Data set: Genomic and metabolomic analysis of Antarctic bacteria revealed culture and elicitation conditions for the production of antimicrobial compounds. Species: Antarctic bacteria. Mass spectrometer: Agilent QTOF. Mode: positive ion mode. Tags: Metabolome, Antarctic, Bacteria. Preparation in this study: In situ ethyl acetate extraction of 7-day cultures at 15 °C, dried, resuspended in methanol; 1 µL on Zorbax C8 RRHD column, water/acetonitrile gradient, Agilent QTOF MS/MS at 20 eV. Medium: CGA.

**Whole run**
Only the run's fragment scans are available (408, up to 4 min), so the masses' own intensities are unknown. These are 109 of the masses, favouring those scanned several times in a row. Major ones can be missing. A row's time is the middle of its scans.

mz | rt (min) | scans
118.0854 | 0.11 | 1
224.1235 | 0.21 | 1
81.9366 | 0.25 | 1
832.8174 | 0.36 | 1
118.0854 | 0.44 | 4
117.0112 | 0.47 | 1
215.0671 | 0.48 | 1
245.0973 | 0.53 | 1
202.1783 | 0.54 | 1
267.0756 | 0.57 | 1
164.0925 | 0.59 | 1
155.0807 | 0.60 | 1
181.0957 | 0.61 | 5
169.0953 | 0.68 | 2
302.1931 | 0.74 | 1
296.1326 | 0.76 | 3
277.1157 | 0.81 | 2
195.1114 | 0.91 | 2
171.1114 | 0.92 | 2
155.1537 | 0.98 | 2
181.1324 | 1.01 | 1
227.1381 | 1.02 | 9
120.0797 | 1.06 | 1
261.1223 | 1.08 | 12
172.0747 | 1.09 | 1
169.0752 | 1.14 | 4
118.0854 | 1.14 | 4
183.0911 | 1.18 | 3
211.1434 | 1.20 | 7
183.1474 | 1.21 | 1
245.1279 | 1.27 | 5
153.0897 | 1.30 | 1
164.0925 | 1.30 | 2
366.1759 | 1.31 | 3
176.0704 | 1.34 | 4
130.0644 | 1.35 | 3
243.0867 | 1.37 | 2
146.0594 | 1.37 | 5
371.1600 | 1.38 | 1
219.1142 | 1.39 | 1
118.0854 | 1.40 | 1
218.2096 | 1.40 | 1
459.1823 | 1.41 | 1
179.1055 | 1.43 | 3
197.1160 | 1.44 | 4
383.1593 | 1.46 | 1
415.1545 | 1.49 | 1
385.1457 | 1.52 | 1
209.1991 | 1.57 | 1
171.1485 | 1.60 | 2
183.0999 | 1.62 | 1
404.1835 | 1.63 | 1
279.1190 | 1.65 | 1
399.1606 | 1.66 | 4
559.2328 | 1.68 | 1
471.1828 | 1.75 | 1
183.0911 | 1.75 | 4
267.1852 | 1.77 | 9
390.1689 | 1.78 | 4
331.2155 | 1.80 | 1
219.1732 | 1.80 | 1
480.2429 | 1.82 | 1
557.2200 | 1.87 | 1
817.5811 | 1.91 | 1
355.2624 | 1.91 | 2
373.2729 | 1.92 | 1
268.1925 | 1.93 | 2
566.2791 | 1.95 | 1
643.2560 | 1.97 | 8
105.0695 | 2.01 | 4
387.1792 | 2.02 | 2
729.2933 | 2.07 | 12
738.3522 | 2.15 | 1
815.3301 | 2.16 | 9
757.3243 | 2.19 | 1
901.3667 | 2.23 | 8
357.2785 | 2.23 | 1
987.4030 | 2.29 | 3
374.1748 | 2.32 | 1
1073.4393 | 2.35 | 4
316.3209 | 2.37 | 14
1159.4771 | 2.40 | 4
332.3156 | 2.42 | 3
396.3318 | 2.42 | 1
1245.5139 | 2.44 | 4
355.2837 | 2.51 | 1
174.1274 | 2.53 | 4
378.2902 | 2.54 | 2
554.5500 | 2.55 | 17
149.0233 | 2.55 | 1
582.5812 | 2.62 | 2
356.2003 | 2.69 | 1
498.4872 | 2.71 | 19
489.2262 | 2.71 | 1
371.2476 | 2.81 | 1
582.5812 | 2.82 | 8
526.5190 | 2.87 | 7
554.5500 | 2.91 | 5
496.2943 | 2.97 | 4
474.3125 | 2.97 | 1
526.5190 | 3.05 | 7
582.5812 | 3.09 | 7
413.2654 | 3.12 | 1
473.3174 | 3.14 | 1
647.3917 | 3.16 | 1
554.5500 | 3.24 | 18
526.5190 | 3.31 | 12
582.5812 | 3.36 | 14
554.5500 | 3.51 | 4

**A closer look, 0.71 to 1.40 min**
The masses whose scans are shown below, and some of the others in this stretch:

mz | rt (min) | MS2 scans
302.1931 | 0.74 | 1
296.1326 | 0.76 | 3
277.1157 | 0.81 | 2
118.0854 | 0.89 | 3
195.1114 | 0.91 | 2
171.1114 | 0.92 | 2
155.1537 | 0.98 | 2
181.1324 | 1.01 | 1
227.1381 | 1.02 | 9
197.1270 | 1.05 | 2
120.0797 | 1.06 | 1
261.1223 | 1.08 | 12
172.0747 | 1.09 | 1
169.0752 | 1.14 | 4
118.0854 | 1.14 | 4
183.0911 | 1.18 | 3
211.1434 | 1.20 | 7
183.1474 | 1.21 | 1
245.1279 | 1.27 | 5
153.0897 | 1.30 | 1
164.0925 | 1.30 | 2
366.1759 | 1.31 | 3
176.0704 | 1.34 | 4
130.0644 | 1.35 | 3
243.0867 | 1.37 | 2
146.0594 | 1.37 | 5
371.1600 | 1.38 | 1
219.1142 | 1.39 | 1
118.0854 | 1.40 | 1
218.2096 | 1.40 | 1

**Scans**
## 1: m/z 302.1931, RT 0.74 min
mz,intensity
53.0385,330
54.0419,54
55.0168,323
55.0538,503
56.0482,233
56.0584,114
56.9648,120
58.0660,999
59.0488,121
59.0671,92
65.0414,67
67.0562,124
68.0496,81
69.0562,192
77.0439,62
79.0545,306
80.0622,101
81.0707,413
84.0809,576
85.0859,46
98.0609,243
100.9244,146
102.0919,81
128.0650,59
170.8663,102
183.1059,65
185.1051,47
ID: Ion C15H28NO5+, likely [M+H]+ of C15H27NO5; structure open.
Annotated peaks:
  53.0385 C4H5+
  55.0168 C3H3O+
  55.0538 C4H7+
  56.0482 C3H6N+
  58.0660 C3H8N+
  59.0488 C3H7O+
  68.0496 C4H6N+
  79.0545 C6H7+
  81.0707 C6H9+
  84.0809 C5H10N+
  98.0609 C5H8NO+
  102.0919 C5H12NO+
Possible structures for C15H27NO5 [M+H]+ (probability):
  CC1(C)CC(OC(=O)CCC(=O)O)CC(C)(C)N1CCO (0.11)
  CC1(C)CC(O)CC(C)(C)N1CCOC(=O)CCC(=O)O (0.04)
  other (0.85)

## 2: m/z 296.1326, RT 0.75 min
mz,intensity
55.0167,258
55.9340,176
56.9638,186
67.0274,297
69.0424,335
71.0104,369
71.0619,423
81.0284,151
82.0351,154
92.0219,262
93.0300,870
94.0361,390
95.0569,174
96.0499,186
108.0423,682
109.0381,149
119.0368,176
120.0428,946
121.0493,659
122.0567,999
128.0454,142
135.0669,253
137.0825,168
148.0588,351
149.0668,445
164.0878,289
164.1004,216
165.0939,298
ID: Likely N6,N6-Dimethyladenosine, CN(C)c1ncnc2c1ncn2C1OC(CO)C(O)C1O (C12H17N5O4, [M+H]+).
Annotated peaks:
  55.0167 C3H3O+
  67.0274 C3H3N2+
  128.0454 C4H6N3O2+ loss of C8H12N2O2
  135.0669 C6H7N4+ loss of C6H11NO4
  137.0825 C6H9N4+ loss of C6H9NO4
Possible structures for C12H17N5O4 [M+H]+ (probability):
  N6,N6-Dimethyladenosine, CN(C)c1ncnc2c1ncn2C1OC(CO)C(O)C1O (0.74)
  other (0.26)

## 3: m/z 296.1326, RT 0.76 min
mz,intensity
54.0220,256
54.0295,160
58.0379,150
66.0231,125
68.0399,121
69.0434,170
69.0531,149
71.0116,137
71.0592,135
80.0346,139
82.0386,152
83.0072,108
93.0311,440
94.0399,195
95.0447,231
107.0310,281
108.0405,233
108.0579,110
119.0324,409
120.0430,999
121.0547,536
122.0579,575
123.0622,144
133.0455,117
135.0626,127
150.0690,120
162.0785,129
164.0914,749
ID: Likely N6,N6-Dimethyladenosine, CN(C)c1ncnc2c1ncn2C1OC(CO)C(O)C1O (C12H17N5O4, [M+H]+).
Annotated peaks:
  69.0434 C3H5N2+
  71.0116 C3H3O2+
  71.0592 C3H7N2+
  80.0346 CH6NO3+
  82.0386 C3H4N3+
  94.0399 C4H4N3+
  119.0324 C4H7O4+ loss of C8H11N5
  120.0430 C7H6NO+ loss of C5H12N4O3
Possible structures for C12H17N5O4 [M+H]+ (probability):
  N6,N6-Dimethyladenosine, CN(C)c1ncnc2c1ncn2C1OC(CO)C(O)C1O (0.74)
  other (0.26)

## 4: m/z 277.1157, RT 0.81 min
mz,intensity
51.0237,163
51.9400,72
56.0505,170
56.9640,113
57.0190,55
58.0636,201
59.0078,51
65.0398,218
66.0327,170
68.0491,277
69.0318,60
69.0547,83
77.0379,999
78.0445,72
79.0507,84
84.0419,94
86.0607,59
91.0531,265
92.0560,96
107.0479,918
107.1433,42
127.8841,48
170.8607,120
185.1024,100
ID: Tentatively cyclo(3-Hydroxy-Pro-Tyr), O=C1NC(Cc2ccc(O)cc2)C(=O)N2CC(O)CC12 or a related isomer (C14H16N2O4, [M+H]+). Class: Carboxylic acids and derivatives.
Annotated peaks:
  51.0237 C4H3+
  56.0505 C3H6N+
  58.0636 C3H8N+
  65.0398 C5H5+
  66.0327 C4H4N+
  68.0491 C4H6N+
  69.0318 C4H5O+
  77.0379 C6H5+
  86.0607 C4H8NO+ loss of C10H9NO3
  91.0531 C7H7+ loss of C7H10N2O4
  107.0479 C7H7O+ loss of C7H10N2O3

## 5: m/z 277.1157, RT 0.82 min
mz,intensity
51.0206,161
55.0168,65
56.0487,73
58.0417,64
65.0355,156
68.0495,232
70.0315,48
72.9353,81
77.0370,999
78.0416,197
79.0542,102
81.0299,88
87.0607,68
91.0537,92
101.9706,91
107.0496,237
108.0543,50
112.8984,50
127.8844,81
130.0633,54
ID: Tentatively cyclo(3-Hydroxy-Pro-Tyr), O=C1NC(Cc2ccc(O)cc2)C(=O)N2CC(O)CC12 or a related isomer (C14H16N2O4, [M+H]+). Class: Carboxylic acids and derivatives.
Annotated peaks:
  55.0168 C3H3O+
  56.0487 C3H6N+
  68.0495 C4H6N+
  77.0370 C6H5+
  79.0542 C6H7+ loss of C8H10N2O4
  91.0537 C7H7+ loss of C7H10N2O4
  107.0496 C7H7O+ loss of C7H10N2O3
  130.0633 C9H8N+ loss of C5H9NO4

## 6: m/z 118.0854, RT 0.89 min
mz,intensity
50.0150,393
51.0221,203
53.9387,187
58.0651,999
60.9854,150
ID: Ion formula probably C5H12NO2+.
Annotated peaks:
  51.0221 C4H3+
  58.0651 C3H8N+ loss of C2H4O2

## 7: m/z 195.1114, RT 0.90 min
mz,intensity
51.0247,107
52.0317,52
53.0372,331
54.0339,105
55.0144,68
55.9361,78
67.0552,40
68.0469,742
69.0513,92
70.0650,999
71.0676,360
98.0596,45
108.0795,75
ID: [M+H]+ of C10H14N2O2; probably O=C1C2CCCN2C(=O)C2CCCN12 or a near isomer.
Annotated peaks:
  53.0372 C4H5+ loss of C6H10N2O2
  54.0339 C3H4N+ loss of C7H11NO2
  67.0552 C5H7+ loss of C5H8N2O2
  70.0650 C4H8N+ loss of C6H7NO2
  98.0596 C5H8NO+ loss of C5H7NO
  108.0795 C7H10N+ loss of C3H5NO2

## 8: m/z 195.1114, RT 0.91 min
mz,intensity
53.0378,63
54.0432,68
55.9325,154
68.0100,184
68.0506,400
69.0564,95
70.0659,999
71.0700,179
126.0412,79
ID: [M+H]+ of C10H14N2O2; probably O=C1C2CCCN2C(=O)C2CCCN12 or a near isomer.
Annotated peaks:
  53.0378 C4H5+ loss of C6H10N2O2
  68.0506 C4H6N+ loss of C6H9NO2
  70.0659 C4H8N+ loss of C6H7NO2

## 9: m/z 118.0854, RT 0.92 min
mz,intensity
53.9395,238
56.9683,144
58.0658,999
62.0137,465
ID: Ion formula probably C5H12NO2+.
Annotated peaks:
  58.0658 C3H8N+ loss of C2H4O2

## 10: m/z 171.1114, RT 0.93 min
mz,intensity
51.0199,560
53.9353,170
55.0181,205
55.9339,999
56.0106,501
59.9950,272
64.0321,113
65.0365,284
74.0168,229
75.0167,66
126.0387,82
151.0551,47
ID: Ion formula probably C8H15N2O2+. A better scan would help confirm this. Some main peaks are unassigned, so the spectrum may be mixed.

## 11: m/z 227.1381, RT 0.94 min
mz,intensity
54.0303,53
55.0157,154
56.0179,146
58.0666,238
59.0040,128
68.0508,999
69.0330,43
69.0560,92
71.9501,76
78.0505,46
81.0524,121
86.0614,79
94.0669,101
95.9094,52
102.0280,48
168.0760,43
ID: Tentatively cyclo(L-Leu-L-4-Hyp), CC(C)CC1NC(=O)C2CC(O)CN2C1=O or a related isomer (C11H18N2O3, [M+H]+). Class: Carboxylic acids and derivatives. A better scan would help confirm this.
Annotated peaks:
  58.0666 C3H8N+ loss of C8H11NO3
  68.0508 C4H6N+ loss of C7H13NO3
  69.0330 C4H5O+ loss of C7H14N2O2
  86.0614 C4H8NO+ loss of C7H11NO2
Possible structures for C11H18N2O3 [M+H]+ (probability):
  cyclo(L-Leu-L-4-Hyp), CC(C)CC1NC(=O)C2CC(O)CN2C1=O (0.21)
  CC(C)CC1NC(=O)C2C(O)CCN2C1=O (0.05)
  CCC(C)C1NC(=O)C2CC(O)CN2C1=O (0.04)
  CCC(C)C1NC(=O)C2C(O)CCN2C1=O (0.04)
  other (0.66)

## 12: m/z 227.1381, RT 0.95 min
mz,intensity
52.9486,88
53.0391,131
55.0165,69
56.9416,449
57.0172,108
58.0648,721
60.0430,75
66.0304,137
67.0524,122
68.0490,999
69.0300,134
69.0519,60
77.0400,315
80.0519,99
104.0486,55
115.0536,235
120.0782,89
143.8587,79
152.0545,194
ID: Ion C11H19N2O3+, likely [M+H]+ of C11H18N2O3; structure open.
Annotated peaks:
  53.0391 C4H5+ loss of C7H14N2O3
  55.0165 C3H3O+ loss of C8H16N2O2
  58.0648 C3H8N+ loss of C8H11NO3
  60.0430 C2H6NO+ loss of C9H13NO2
  67.0524 C5H7+ loss of C6H12N2O3
  68.0490 C4H6N+ loss of C7H13NO3
  77.0400 C6H5+ loss of C5H14N2O3
  104.0486 C7H6N+
  115.0536 C9H7+

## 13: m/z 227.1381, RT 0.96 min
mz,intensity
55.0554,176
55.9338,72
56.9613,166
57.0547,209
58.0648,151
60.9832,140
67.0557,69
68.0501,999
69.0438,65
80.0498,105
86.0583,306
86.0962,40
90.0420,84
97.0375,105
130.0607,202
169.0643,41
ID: Tentatively cyclo(L-Leu-L-4-Hyp), CC(C)CC1NC(=O)C2CC(O)CN2C1=O or a related isomer (C11H18N2O3, [M+H]+). Class: Carboxylic acids and derivatives. A better scan would help confirm this.
Annotated peaks:
  55.0554 C4H7+ loss of C7H12N2O3
  58.0648 C3H8N+ loss of C8H11NO3
  68.0501 C4H6N+ loss of C7H13NO3
  69.0438 C3H5N2+ loss of C8H14O3
  80.0498 C5H6N+ loss of C6H13NO3
  86.0583 C4H8NO+ loss of C7H11NO2
  86.0962 C5H12N+ loss of C6H7NO3
Possible structures for C11H18N2O3 [M+H]+ (probability):
  cyclo(L-Leu-L-4-Hyp), CC(C)CC1NC(=O)C2CC(O)CN2C1=O (0.21)
  CC(C)CC1NC(=O)C2C(O)CCN2C1=O (0.05)
  CCC(C)C1NC(=O)C2CC(O)CN2C1=O (0.04)
  CCC(C)C1NC(=O)C2C(O)CCN2C1=O (0.04)
  other (0.66)

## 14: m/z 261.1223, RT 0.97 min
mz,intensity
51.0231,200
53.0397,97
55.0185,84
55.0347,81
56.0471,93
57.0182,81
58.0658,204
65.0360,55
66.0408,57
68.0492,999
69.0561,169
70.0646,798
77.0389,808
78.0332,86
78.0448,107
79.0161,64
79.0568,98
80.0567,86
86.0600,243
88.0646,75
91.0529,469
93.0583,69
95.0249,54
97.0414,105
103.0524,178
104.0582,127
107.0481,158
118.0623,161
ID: Tentatively cyclo(tyrosyl-prolyl), O=C1NC(Cc2ccc(O)cc2)C(=O)N2CCCC12 or a related isomer (C14H16N2O3, [M+H]+). Class: Carboxylic acids and derivatives.
Annotated peaks:
  51.0231 C4H3+
  53.0397 C4H5+
  55.0185 C3H3O+
  58.0658 C3H8N+
  68.0492 C4H6N+ loss of C10H11NO3
  70.0646 C4H8N+ loss of C10H9NO3
  77.0389 C6H5+ loss of C8H12N2O3
  78.0332 C5H4N+ loss of C9H13NO3
  79.0161 C5H3O+ loss of C9H14N2O2
  86.0600 C4H8NO+ loss of C10H9NO2
  91.0529 C7H7+ loss of C7H10N2O3
  95.0249 C4H3N2O+ loss of C10H14O2
  103.0524 C8H7+ loss of C6H10N2O3
  107.0481 C7H7O+ loss of C7H10N2O2

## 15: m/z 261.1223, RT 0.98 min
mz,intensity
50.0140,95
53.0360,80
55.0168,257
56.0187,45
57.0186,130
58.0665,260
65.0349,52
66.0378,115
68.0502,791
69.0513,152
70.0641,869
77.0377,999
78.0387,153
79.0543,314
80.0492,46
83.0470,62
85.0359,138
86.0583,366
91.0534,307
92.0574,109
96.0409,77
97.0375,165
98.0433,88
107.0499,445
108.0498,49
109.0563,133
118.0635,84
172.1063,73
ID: Tentatively cyclo(tyrosyl-prolyl), O=C1NC(Cc2ccc(O)cc2)C(=O)N2CCCC12 or a related isomer (C14H16N2O3, [M+H]+). Class: Carboxylic acids and derivatives.
Annotated peaks:
  55.0168 C3H3O+
  58.0665 C3H8N+
  68.0502 C4H6N+ loss of C10H11NO3
  70.0641 C4H8N+ loss of C10H9NO3
  77.0377 C6H5+ loss of C8H12N2O3
  79.0543 C6H7+ loss of C8H10N2O3
  80.0492 C5H6N+ loss of C9H11NO3
  86.0583 C4H8NO+ loss of C10H9NO2
  91.0534 C7H7+ loss of C7H10N2O3
  107.0499 C7H7O+ loss of C7H10N2O2
  118.0635 C8H8N+ loss of C6H9NO3

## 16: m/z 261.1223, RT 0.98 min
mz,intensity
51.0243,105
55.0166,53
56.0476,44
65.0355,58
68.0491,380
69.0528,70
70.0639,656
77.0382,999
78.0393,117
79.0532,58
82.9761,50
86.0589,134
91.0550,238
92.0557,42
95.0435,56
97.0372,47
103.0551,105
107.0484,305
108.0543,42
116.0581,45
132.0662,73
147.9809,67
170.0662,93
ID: Tentatively cyclo(tyrosyl-prolyl), O=C1NC(Cc2ccc(O)cc2)C(=O)N2CCCC12 or a related isomer (C14H16N2O3, [M+H]+).
Annotated peaks:
  51.0243 C4H3+
  55.0166 C3H3O+
  68.0491 C4H6N+ loss of C10H11NO3
  70.0639 C4H8N+ loss of C10H9NO3
  77.0382 C6H5+ loss of C8H12N2O3
  79.0532 C6H7+ loss of C8H10N2O3
  86.0589 C4H8NO+ loss of C10H9NO2
  91.0550 C7H7+ loss of C7H10N2O3
  103.0551 C8H7+ loss of C6H10N2O3
  107.0484 C7H7O+ loss of C7H10N2O2
  132.0662 C5H10NO3+ loss of C9H7N

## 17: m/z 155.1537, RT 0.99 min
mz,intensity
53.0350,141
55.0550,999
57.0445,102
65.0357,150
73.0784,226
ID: Ion C9H19N2+, likely [M+H]+ of C9H18N2; structure open.
Annotated peaks:
  55.0550 C4H7+ loss of C5H12N2
  57.0445 C2H5N2+ loss of C7H14

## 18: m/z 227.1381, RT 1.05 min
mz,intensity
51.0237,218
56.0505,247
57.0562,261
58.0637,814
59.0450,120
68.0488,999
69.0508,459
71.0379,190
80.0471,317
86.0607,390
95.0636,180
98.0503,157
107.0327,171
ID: Tentatively cyclo(L-Leu-L-4-Hyp), CC(C)CC1NC(=O)C2CC(O)CN2C1=O or a related isomer (C11H18N2O3, [M+H]+). Class: Carboxylic acids and derivatives.
Annotated peaks:
  51.0237 C4H3+ loss of C7H16N2O3
  56.0505 C3H6N+ loss of C8H13NO3
  58.0637 C3H8N+ loss of C8H11NO3
  68.0488 C4H6N+ loss of C7H13NO3
  86.0607 C4H8NO+ loss of C7H11NO2
Possible structures for C11H18N2O3 [M+H]+ (probability):
  cyclo(L-Leu-L-4-Hyp), CC(C)CC1NC(=O)C2CC(O)CN2C1=O (0.22)
  CC(C)CC1NC(=O)C2C(O)CCN2C1=O (0.06)
  CCC(C)C1NC(=O)C2CC(O)CN2C1=O (0.04)
  CCC(C)C1NC(=O)C2C(O)CCN2C1=O (0.04)
  other (0.64)

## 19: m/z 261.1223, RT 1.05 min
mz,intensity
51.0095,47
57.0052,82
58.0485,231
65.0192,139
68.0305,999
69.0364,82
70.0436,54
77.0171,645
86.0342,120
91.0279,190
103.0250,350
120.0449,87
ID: The ion is C14H17N2O3+. A better scan would help confirm this. Some main peaks are unassigned, so the spectrum may be mixed.

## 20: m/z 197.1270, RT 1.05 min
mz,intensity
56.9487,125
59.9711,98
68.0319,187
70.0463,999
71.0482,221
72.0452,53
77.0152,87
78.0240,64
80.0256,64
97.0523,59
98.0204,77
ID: Ion formula probably C10H17N2O2+. A better scan would help confirm this. Some main peaks are unassigned, so the spectrum may be mixed.

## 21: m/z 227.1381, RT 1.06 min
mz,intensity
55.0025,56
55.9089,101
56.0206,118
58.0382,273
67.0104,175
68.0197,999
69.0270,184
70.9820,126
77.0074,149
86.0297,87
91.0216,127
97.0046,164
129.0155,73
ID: The ion is C11H19N2O3+. A better scan would help confirm this. Some main peaks are unassigned, so the spectrum may be mixed.

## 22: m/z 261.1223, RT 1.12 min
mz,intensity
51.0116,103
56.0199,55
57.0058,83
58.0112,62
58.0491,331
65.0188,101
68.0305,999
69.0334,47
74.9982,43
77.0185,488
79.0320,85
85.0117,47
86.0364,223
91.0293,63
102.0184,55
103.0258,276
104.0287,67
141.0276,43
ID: The ion is C14H17N2O3+. A better scan would help confirm this. Some main peaks are unassigned, so the spectrum may be mixed.

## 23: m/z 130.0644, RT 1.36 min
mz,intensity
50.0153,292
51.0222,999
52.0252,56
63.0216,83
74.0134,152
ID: [M+H]+, C9H7N, c1ccc2ncccc2c1, Quinoline [level 2].
Annotated peaks:
  51.0222 C4H3+ loss of C5H5N
  63.0216 C5H3+ loss of C4H5N

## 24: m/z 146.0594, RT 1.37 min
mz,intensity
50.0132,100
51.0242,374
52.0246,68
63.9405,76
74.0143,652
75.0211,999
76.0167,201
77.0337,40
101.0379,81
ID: The ion is C9H8NO+.
Annotated peaks:
  51.0242 C4H3+ loss of C5H5NO
  101.0379 C8H5+ loss of CH3NO

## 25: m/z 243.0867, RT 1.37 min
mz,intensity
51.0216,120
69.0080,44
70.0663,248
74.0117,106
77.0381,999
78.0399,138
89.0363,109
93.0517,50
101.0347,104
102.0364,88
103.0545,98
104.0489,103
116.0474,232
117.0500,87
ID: [M+H]+ of C12H10N4O2: lumichrome, Cc1cc2nc3[nH]c(=O)[nH]c(=O)c3nc2cc1C. Class: Pteridines and derivatives.
Annotated peaks:
  51.0216 C4H3+ loss of C8H8N4O2
  69.0080 C2HN2O+ loss of C10H10N2O
  77.0381 C6H5+ phenyl
  101.0347 C3H5N2O2+ loss of C9H6N2
  103.0545 C8H7+ loss of C4H4N4O2
  104.0489 C7H6N+ loss of C5H5N3O2
Possible structures for C12H10N4O2 [M+H]+ (probability):
  lumichrome, Cc1cc2nc3[nH]c(=O)[nH]c(=O)c3nc2cc1C (0.95)
  other (0.05)

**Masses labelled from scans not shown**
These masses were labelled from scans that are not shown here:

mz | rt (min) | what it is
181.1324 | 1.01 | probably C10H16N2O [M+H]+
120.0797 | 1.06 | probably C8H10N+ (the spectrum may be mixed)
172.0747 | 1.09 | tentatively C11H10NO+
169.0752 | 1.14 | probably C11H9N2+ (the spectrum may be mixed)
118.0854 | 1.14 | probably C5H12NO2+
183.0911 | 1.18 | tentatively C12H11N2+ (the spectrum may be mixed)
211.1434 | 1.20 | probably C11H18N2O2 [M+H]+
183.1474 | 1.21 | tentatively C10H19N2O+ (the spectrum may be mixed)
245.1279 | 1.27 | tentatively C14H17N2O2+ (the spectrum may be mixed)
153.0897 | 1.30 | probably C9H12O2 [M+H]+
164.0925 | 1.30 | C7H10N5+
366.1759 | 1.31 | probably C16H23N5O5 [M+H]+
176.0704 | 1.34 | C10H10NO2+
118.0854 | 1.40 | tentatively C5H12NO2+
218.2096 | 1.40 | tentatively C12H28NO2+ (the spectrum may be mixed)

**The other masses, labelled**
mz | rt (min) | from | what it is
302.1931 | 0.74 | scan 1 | probably C15H27NO5 [M+H]+
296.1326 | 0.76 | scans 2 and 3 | likely N6,N6-Dimethyladenosine, C12H17N5O4 [M+H]+
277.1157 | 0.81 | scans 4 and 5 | tentatively cyclo(3-Hydroxy-Pro-Tyr) or an isomer, C14H16N2O4 [M+H]+
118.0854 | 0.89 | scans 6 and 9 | tentatively C5H12NO2+
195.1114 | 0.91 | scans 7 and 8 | likely O=C1C2CCCN2C(=O)C2CCCN12 or an isomer, C10H14N2O2 [M+H]+
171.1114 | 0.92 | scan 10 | tentatively C8H15N2O2+ (the spectrum may be mixed)
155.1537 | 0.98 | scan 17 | probably C9H18N2 [M+H]+
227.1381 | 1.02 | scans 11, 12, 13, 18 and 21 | tentatively cyclo(L-Leu-L-4-Hyp) or an isomer, C11H18N2O3 [M+H]+
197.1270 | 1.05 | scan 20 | tentatively C10H17N2O2+ (the spectrum may be mixed)
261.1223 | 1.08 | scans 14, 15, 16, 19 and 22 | tentatively cyclo(tyrosyl-prolyl) or an isomer, C14H16N2O3 [M+H]+
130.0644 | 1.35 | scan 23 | putatively Quinoline, C9H7N [M+H]+
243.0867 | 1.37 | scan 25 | lumichrome, C12H10N4O2 [M+H]+
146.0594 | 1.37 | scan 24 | C9H8NO+
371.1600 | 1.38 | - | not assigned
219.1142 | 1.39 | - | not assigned